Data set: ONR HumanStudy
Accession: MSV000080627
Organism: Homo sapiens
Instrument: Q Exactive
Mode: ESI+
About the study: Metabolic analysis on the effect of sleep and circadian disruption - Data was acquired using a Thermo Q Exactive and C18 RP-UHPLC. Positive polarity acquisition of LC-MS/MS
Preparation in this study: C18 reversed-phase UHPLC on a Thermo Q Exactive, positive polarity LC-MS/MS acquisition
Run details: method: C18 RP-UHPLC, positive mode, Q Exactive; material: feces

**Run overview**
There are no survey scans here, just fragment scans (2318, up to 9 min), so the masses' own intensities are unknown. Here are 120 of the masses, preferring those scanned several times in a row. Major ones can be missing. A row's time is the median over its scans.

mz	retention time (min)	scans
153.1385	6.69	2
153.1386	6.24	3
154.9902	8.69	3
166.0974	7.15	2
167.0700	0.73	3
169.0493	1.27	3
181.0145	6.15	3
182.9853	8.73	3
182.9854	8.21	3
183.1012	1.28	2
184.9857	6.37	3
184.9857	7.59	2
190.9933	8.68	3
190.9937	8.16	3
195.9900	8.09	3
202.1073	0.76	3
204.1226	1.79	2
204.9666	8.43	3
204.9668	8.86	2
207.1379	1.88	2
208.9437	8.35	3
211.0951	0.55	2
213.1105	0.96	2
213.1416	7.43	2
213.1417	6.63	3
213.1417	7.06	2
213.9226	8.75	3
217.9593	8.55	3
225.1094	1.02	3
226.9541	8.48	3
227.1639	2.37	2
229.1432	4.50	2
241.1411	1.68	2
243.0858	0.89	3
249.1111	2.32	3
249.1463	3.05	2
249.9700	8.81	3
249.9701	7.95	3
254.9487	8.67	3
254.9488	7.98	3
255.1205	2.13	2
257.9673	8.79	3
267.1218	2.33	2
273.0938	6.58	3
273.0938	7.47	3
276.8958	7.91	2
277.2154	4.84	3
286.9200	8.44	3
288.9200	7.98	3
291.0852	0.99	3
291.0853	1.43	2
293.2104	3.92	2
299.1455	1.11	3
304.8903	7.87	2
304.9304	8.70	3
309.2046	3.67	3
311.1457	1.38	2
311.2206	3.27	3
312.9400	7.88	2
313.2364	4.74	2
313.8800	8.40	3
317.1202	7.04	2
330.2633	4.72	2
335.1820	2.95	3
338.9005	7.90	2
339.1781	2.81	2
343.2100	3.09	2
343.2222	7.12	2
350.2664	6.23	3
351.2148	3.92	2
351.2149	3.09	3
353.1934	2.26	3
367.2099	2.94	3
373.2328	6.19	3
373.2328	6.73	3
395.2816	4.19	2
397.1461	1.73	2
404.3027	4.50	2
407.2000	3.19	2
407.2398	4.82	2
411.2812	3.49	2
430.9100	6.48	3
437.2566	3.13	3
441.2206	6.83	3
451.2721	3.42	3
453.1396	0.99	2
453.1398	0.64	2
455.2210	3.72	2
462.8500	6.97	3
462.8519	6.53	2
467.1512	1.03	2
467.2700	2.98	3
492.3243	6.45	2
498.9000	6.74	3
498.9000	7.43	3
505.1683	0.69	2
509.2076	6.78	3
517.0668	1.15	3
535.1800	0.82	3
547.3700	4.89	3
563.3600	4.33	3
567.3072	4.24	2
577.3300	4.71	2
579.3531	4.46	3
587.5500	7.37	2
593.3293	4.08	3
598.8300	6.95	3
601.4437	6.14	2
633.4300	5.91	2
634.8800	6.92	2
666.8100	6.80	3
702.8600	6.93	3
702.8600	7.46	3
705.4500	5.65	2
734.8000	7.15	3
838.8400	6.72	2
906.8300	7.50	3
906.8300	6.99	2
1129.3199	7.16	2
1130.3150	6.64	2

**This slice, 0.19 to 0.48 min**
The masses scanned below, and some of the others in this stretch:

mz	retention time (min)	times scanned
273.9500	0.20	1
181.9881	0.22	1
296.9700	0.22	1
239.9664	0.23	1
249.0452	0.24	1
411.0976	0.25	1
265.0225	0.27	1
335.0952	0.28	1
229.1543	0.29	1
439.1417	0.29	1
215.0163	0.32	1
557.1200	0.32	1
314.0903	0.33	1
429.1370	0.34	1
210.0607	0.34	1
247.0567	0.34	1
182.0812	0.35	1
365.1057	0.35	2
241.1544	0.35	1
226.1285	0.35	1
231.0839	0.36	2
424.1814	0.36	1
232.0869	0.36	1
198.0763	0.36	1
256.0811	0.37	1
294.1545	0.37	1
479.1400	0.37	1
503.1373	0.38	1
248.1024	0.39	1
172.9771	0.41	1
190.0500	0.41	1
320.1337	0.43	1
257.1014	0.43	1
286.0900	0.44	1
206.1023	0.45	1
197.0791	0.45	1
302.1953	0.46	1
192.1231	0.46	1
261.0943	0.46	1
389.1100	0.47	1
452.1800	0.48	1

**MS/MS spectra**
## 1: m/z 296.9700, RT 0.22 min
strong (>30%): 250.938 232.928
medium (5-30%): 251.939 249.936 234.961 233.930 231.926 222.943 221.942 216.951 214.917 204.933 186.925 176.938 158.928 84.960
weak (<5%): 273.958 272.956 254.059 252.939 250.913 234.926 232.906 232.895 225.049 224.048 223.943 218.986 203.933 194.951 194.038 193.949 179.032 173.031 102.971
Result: Likely inorganic or metal-containing ion.

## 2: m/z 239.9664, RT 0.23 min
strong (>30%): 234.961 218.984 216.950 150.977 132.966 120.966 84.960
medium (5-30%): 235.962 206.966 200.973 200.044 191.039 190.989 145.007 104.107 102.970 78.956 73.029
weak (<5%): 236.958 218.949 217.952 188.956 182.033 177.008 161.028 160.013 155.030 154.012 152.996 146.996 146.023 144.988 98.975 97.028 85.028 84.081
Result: Likely inorganic or metal-containing ion.

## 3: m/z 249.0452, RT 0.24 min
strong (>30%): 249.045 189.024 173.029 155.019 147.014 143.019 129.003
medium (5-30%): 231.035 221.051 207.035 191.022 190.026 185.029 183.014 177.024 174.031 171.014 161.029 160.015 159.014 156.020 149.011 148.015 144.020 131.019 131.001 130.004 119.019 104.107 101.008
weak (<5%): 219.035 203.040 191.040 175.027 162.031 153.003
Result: Losses from the precursor: C2H4O2 to 189.024. Tentative formulas, best first: C6H9N4O7+ 0.13.

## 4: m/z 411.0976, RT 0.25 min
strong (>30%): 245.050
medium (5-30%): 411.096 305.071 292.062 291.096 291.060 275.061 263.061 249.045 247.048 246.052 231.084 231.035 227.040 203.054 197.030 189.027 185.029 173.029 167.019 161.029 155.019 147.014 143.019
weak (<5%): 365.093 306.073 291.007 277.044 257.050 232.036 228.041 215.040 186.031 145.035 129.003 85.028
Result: Losses from the precursor: C6H12O6 to 231.035. Tentative formulas, best first: C16H19N4O7S+ 0.12; C19H20N2NaO5S+ 0.11.

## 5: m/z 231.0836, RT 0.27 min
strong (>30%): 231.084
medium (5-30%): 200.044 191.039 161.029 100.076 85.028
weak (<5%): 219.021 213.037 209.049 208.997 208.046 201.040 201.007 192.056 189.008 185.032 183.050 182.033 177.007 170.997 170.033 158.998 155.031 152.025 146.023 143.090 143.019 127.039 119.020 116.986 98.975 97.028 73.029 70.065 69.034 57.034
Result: Fragments with one fitting formula: 73.029 C3H5O2+, 70.065 C4H8N+, 57.034 C3H5O+. Possible markers: 70.065 (proline immonium).

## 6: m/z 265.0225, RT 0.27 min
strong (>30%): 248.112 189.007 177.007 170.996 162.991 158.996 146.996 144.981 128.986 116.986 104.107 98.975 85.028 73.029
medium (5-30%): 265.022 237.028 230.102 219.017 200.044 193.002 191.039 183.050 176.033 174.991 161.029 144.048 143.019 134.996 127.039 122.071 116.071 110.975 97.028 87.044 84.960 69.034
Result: Reads as calcium adduct ion (CaC7H13O8+). A better scan would help confirm this.

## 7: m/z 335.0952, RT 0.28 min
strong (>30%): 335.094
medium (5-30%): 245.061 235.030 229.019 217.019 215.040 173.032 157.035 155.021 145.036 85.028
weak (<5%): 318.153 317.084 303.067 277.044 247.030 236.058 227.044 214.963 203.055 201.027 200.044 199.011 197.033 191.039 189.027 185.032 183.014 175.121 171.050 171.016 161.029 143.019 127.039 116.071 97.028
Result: Losses from the precursor: H2O to 317.084. Fragments with one fitting formula: 116.071 C5H10NO2+, 85.028 C4H5O2+.

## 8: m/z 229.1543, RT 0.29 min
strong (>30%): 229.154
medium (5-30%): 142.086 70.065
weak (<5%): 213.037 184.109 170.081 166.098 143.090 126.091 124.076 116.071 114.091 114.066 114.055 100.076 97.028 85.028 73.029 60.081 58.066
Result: [M]+ of C11H21N2O3; best candidate, uncertain: Tmap, CC(C(=O)N1CCCC1C(=O)[O-])[N+](C)(C)C. Class: Carboxylic acids and derivatives.
Peaks:
  229.154 C11H21N2O3+ precursor
  170.081 C8H12NO3+ loss of C3H9N
  142.086 C7H12NO2+ loss of C4H9NO
  126.091 C7H12NO+ loss of C4H9NO2
  124.076 C7H10NO+ loss of C4H11NO2
  116.071 C5H10NO2+ loss of C6H11NO
  114.091 C6H12NO+ loss of C5H9NO2
  114.055 C5H8NO2+ loss of C6H13NO
  100.076 C5H10NO+ loss of C6H11NO2
  97.028 C5H5O2+ loss of C6H16N2O
  85.028 C4H5O2+ loss of C7H16N2O
  73.029 C3H5O2+ loss of C8H16N2O
  70.065 C4H8N+ loss of C7H13NO3
  60.081 C3H10N+ loss of C8H11NO3
  58.066 C3H8N+ loss of C8H13NO3
Candidates for C11H20N2O3 [M]+, with the chance of each:
  69% Tmap, CC(C(=O)N1CCCC1C(=O)[O-])[N+](C)(C)C
  31% something else

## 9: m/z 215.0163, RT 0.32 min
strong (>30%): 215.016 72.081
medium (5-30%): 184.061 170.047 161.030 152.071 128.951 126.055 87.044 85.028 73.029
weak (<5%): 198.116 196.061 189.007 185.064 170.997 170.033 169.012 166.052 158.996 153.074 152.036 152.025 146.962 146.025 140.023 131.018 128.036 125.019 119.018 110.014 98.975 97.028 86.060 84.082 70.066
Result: Best ion formula, uncertain: C6H8NaO7+. A better scan would help confirm this.

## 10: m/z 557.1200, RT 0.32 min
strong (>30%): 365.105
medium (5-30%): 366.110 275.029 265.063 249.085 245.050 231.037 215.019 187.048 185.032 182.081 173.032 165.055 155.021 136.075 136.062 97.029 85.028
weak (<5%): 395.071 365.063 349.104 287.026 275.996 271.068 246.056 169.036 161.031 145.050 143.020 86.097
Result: Fragments with one fitting formula: 97.029 C5H5O2+, 85.028 C4H5O2+.

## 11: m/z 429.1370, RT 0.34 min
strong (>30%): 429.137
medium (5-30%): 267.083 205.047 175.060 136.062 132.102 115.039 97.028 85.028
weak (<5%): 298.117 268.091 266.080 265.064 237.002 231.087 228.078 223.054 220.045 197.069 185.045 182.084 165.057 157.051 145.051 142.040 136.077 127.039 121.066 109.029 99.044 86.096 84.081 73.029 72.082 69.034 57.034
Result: Losses from the precursor: C6H10O5 to 267.083. Fragments with one fitting formula: 121.066 C8H9O+, 115.039 C5H7O3+, 109.029 C6H5O2+, 86.096 C5H12N+, 85.028 C4H5O2+, 84.081 C5H10N+, 73.029 C3H5O2+, 72.082 C4H10N+, 69.034 C4H5O+, 57.034 C3H5O+. Possible markers: 86.096 (leucine or isoleucine immonium).

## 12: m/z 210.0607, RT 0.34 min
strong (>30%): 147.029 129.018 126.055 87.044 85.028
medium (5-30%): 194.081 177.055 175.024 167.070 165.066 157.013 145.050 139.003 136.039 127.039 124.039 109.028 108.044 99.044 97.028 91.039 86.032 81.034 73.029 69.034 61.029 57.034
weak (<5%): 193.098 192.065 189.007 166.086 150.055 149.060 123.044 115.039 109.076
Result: Likely formula C6H8O7 ([M+NH4]+, ion C6H12NO7+).
Peaks:
  175.024 C6H7O6+ loss of H2O + NH3
  157.013 C6H5O5+ loss of 2 H2O + NH3
  147.029 C5H7O5+ loss of CH5NO2
  129.018 C5H5O4+
  99.044 C5H7O2+ loss of CH5NO5
  97.028 C5H5O2+
  91.039 C3H7O3+ loss of C3H5NO4
  87.044 C4H7O2+ loss of C2H5NO5
  85.028 C4H5O2+ loss of C2H7NO5
  81.034 C5H5O+
  73.029 C3H5O2+ loss of C3H7NO5
  69.034 C4H5O+ loss of C2H7NO6
  61.029 C2H5O2+ loss of C4H7NO5
  57.034 C3H5O+ loss of C3H7NO6
Candidates for C6H8O7 [M+NH4]+, with the chance of each:
  48% Citric acid, O=C(O)CC(O)(CC(=O)O)C(=O)O
  4% 3,5,6-trihydroxy-4-oxooxane-2-carboxylic acid, O=C1C(O)C(O)OC(C(=O)O)C1O
  4% Glucaro-1,4-lactone, O=C1OC(C(O)C(=O)O)C(O)C1O
  3% 2-(dioxiran-3-ylmethyl)-2-hydroxybutanedioic acid, O=C(O)CC(O)(CC1OO1)C(=O)O
  41% something else

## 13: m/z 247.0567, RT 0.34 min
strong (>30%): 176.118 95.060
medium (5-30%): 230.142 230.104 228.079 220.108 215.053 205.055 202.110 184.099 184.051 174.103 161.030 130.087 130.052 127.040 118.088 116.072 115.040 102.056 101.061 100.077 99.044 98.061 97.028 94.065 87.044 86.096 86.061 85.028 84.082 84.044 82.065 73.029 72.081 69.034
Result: Fragments with one fitting formula: 102.056 C4H8NO2+, 101.061 C5H9O2+, 87.044 C4H7O2+, 86.061 C4H8NO+, 85.028 C4H5O2+, 84.044 C4H6NO+, 73.029 C3H5O2+.

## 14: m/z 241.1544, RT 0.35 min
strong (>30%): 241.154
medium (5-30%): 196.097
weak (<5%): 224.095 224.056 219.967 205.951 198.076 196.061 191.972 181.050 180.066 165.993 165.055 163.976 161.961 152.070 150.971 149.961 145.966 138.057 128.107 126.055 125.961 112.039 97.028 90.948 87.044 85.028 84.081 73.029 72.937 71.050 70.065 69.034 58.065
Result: Likely formula C12H20N2O3 ([M+H]+, ion C12H21N2O3+).
Peaks:
  241.154 C12H21N2O3+ precursor
  196.097 C10H14NO3+ loss of C2H7N
  152.070 C8H10NO2+ loss of C4H11NO
  128.107 C7H14NO+ loss of C5H7NO2
  126.055 C6H8NO2+ loss of C6H13NO
  112.039 C5H6NO2+ loss of C7H15NO
  97.028 C5H5O2+ loss of C7H16N2O
  87.044 C4H7O2+ loss of C8H14N2O
  85.028 C4H5O2+ loss of C8H16N2O
  84.081 C5H10N+ loss of C7H11NO3
  73.029 C3H5O2+ loss of C9H16N2O
  71.050 C4H7O+ loss of C8H14N2O2
  70.065 C4H8N+ loss of C8H13NO3
  69.034 C4H5O+ loss of C8H16N2O2
  58.065 C3H8N+ loss of C9H13NO3

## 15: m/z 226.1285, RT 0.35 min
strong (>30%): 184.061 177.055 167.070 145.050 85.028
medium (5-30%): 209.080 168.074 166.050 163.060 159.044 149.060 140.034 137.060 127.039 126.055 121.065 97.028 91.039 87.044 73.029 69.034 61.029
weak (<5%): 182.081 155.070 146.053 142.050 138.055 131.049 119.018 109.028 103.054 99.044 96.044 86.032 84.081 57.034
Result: Likely formula C8H16O6 ([M+NH4]+, ion C8H20NO6+). Some main peaks are unassigned, so the spectrum may be mixed.

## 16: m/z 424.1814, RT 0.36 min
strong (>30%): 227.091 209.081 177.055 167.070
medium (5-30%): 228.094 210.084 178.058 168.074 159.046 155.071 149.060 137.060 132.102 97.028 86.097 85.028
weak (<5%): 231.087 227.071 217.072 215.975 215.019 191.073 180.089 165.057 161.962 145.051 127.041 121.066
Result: Likely formula C17H26O11 ([M+NH4]+, ion C17H30NO11+).
Peaks:
  231.087 C10H15O6+ loss of C7H15NO5
  227.091 C11H15O5+ loss of C6H15NO6
  227.071 C14H11O3+
  209.081 C11H13O4+
  177.055 C10H9O3+
  167.070 C9H11O3+
  155.071 C8H11O3+
  149.060 C9H9O2+
  137.060 C8H9O2+
  97.028 C5H5O2+
  85.028 C4H5O2+
Candidates for C17H26O11 [M+NH4]+, with the chance of each:
  15% COc1cc(C(O)C(O)CO)cc(OC)c1OC1OC(CO)C(O)C(O)C1O
  13% COc1cc(C(O)C(CO)OC2OC(CO)C(O)C(O)C2O)cc(OC)c1O
  12% COc1cc(C(OC2OC(CO)C(O)C(O)C2O)C(O)CO)cc(OC)c1O
  3% COc1cc(C(O)C(O)COC2OC(CO)C(O)C(O)C2O)cc(OC)c1O
  57% something else

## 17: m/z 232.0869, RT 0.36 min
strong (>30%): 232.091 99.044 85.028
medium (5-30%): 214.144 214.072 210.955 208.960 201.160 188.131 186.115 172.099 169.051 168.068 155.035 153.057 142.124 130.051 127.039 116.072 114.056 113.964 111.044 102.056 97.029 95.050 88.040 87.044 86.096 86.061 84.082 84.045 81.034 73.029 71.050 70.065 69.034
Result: Fragments with one fitting formula: 102.056 C4H8NO2+, 97.029 C5H5O2+, 95.050 C6H7O+, 88.040 C3H6NO2+, 86.061 C4H8NO+, 84.082 C5H10N+, 84.045 C4H6NO+, 81.034 C5H5O+, 73.029 C3H5O2+, 71.050 C4H7O+, 70.065 C4H8N+, 69.034 C4H5O+. Possible markers: 84.082 (lysine or pipecolate immonium), 84.045 (glutamate or glutamine fragment), 70.065 (proline immonium).

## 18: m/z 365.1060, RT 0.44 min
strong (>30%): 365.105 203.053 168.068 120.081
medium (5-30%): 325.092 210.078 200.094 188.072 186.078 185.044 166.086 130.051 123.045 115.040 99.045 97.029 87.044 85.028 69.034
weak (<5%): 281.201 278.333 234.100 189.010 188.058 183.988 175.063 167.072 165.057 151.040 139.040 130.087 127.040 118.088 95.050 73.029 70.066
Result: Losses from the precursor: C6H10O5 to 203.053, C6H12O6 to 185.044. Fragments with one fitting formula: 130.087 C6H12NO2+, 127.040 C6H7O3+, 120.081 C8H10N+, 99.045 C5H7O2+, 97.029 C5H5O2+, 95.050 C6H7O+, 87.044 C4H7O2+, 85.028 C4H5O2+, 73.029 C3H5O2+, 70.066 C4H8N+, 69.034 C4H5O+. Possible markers: 120.081 (phenylalanine immonium).

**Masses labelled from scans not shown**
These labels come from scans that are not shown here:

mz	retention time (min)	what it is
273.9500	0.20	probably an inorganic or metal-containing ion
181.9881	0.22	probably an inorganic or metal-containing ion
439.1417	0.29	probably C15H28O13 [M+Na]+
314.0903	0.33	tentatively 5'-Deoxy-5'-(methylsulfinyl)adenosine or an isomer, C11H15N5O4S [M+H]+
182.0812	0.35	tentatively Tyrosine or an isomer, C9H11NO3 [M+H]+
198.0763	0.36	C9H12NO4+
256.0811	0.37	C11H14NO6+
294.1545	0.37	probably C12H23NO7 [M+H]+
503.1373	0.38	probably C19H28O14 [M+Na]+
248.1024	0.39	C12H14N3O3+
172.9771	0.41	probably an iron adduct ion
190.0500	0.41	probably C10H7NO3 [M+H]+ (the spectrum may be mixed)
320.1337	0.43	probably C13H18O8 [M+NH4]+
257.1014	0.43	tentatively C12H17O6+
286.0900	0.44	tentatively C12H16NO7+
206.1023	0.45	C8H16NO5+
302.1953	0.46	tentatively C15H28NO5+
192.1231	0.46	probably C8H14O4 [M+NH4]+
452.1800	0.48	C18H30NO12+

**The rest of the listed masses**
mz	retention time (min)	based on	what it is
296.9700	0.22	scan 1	probably an inorganic or metal-containing ion
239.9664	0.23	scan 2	probably an inorganic or metal-containing ion
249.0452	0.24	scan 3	not assigned
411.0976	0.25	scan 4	not assigned
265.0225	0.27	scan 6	probably a calcium adduct ion
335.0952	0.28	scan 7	not assigned
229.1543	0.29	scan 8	tentatively Tmap, C11H21N2O3 [M]+
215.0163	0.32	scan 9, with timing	probably [M+Na]+ of the molecule that gives 210.0607 (C6H8O7)
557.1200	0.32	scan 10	not assigned
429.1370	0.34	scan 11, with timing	probably [M+Na]+ of the molecule that gives 424.1814 (C17H26O11)
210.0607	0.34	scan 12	probably C6H8O7 [M+NH4]+
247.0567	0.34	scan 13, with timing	probably [M+K]+ of the molecule that gives 226.1285 (C8H16O6)
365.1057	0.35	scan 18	not assigned
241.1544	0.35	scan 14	probably C12H20N2O3 [M+H]+
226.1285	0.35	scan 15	probably C8H16O6 [M+NH4]+ (the spectrum may be mixed)
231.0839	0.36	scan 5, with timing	probably [M+Na]+ of the molecule that gives 226.1285 (C8H16O6)
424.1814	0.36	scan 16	probably C17H26O11 [M+NH4]+
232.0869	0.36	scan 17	not assigned
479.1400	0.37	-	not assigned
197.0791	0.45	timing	probably [M+Na]+ of the molecule that gives 192.1231 (C8H14O4)
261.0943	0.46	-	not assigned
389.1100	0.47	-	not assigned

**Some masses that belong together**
- At 0.34 min, 2 masses probably come from one molecule, C6H8O7: 210.0607 [M+NH4]+ and 215.0163 [M+Na]+.
- At 0.35 min, 3 masses probably come from one molecule, C8H16O6: 226.1285 [M+NH4]+, 231.0839 [M+Na]+ and 247.0567 [M+K]+.
- At 0.36 min, 2 masses probably come from one molecule, C17H26O11: 424.1814 [M+NH4]+ and 429.1370 [M+Na]+.
- At 0.46 min, 2 masses probably come from one molecule, C8H14O4: 192.1231 [M+NH4]+ and 197.0791 [M+Na]+.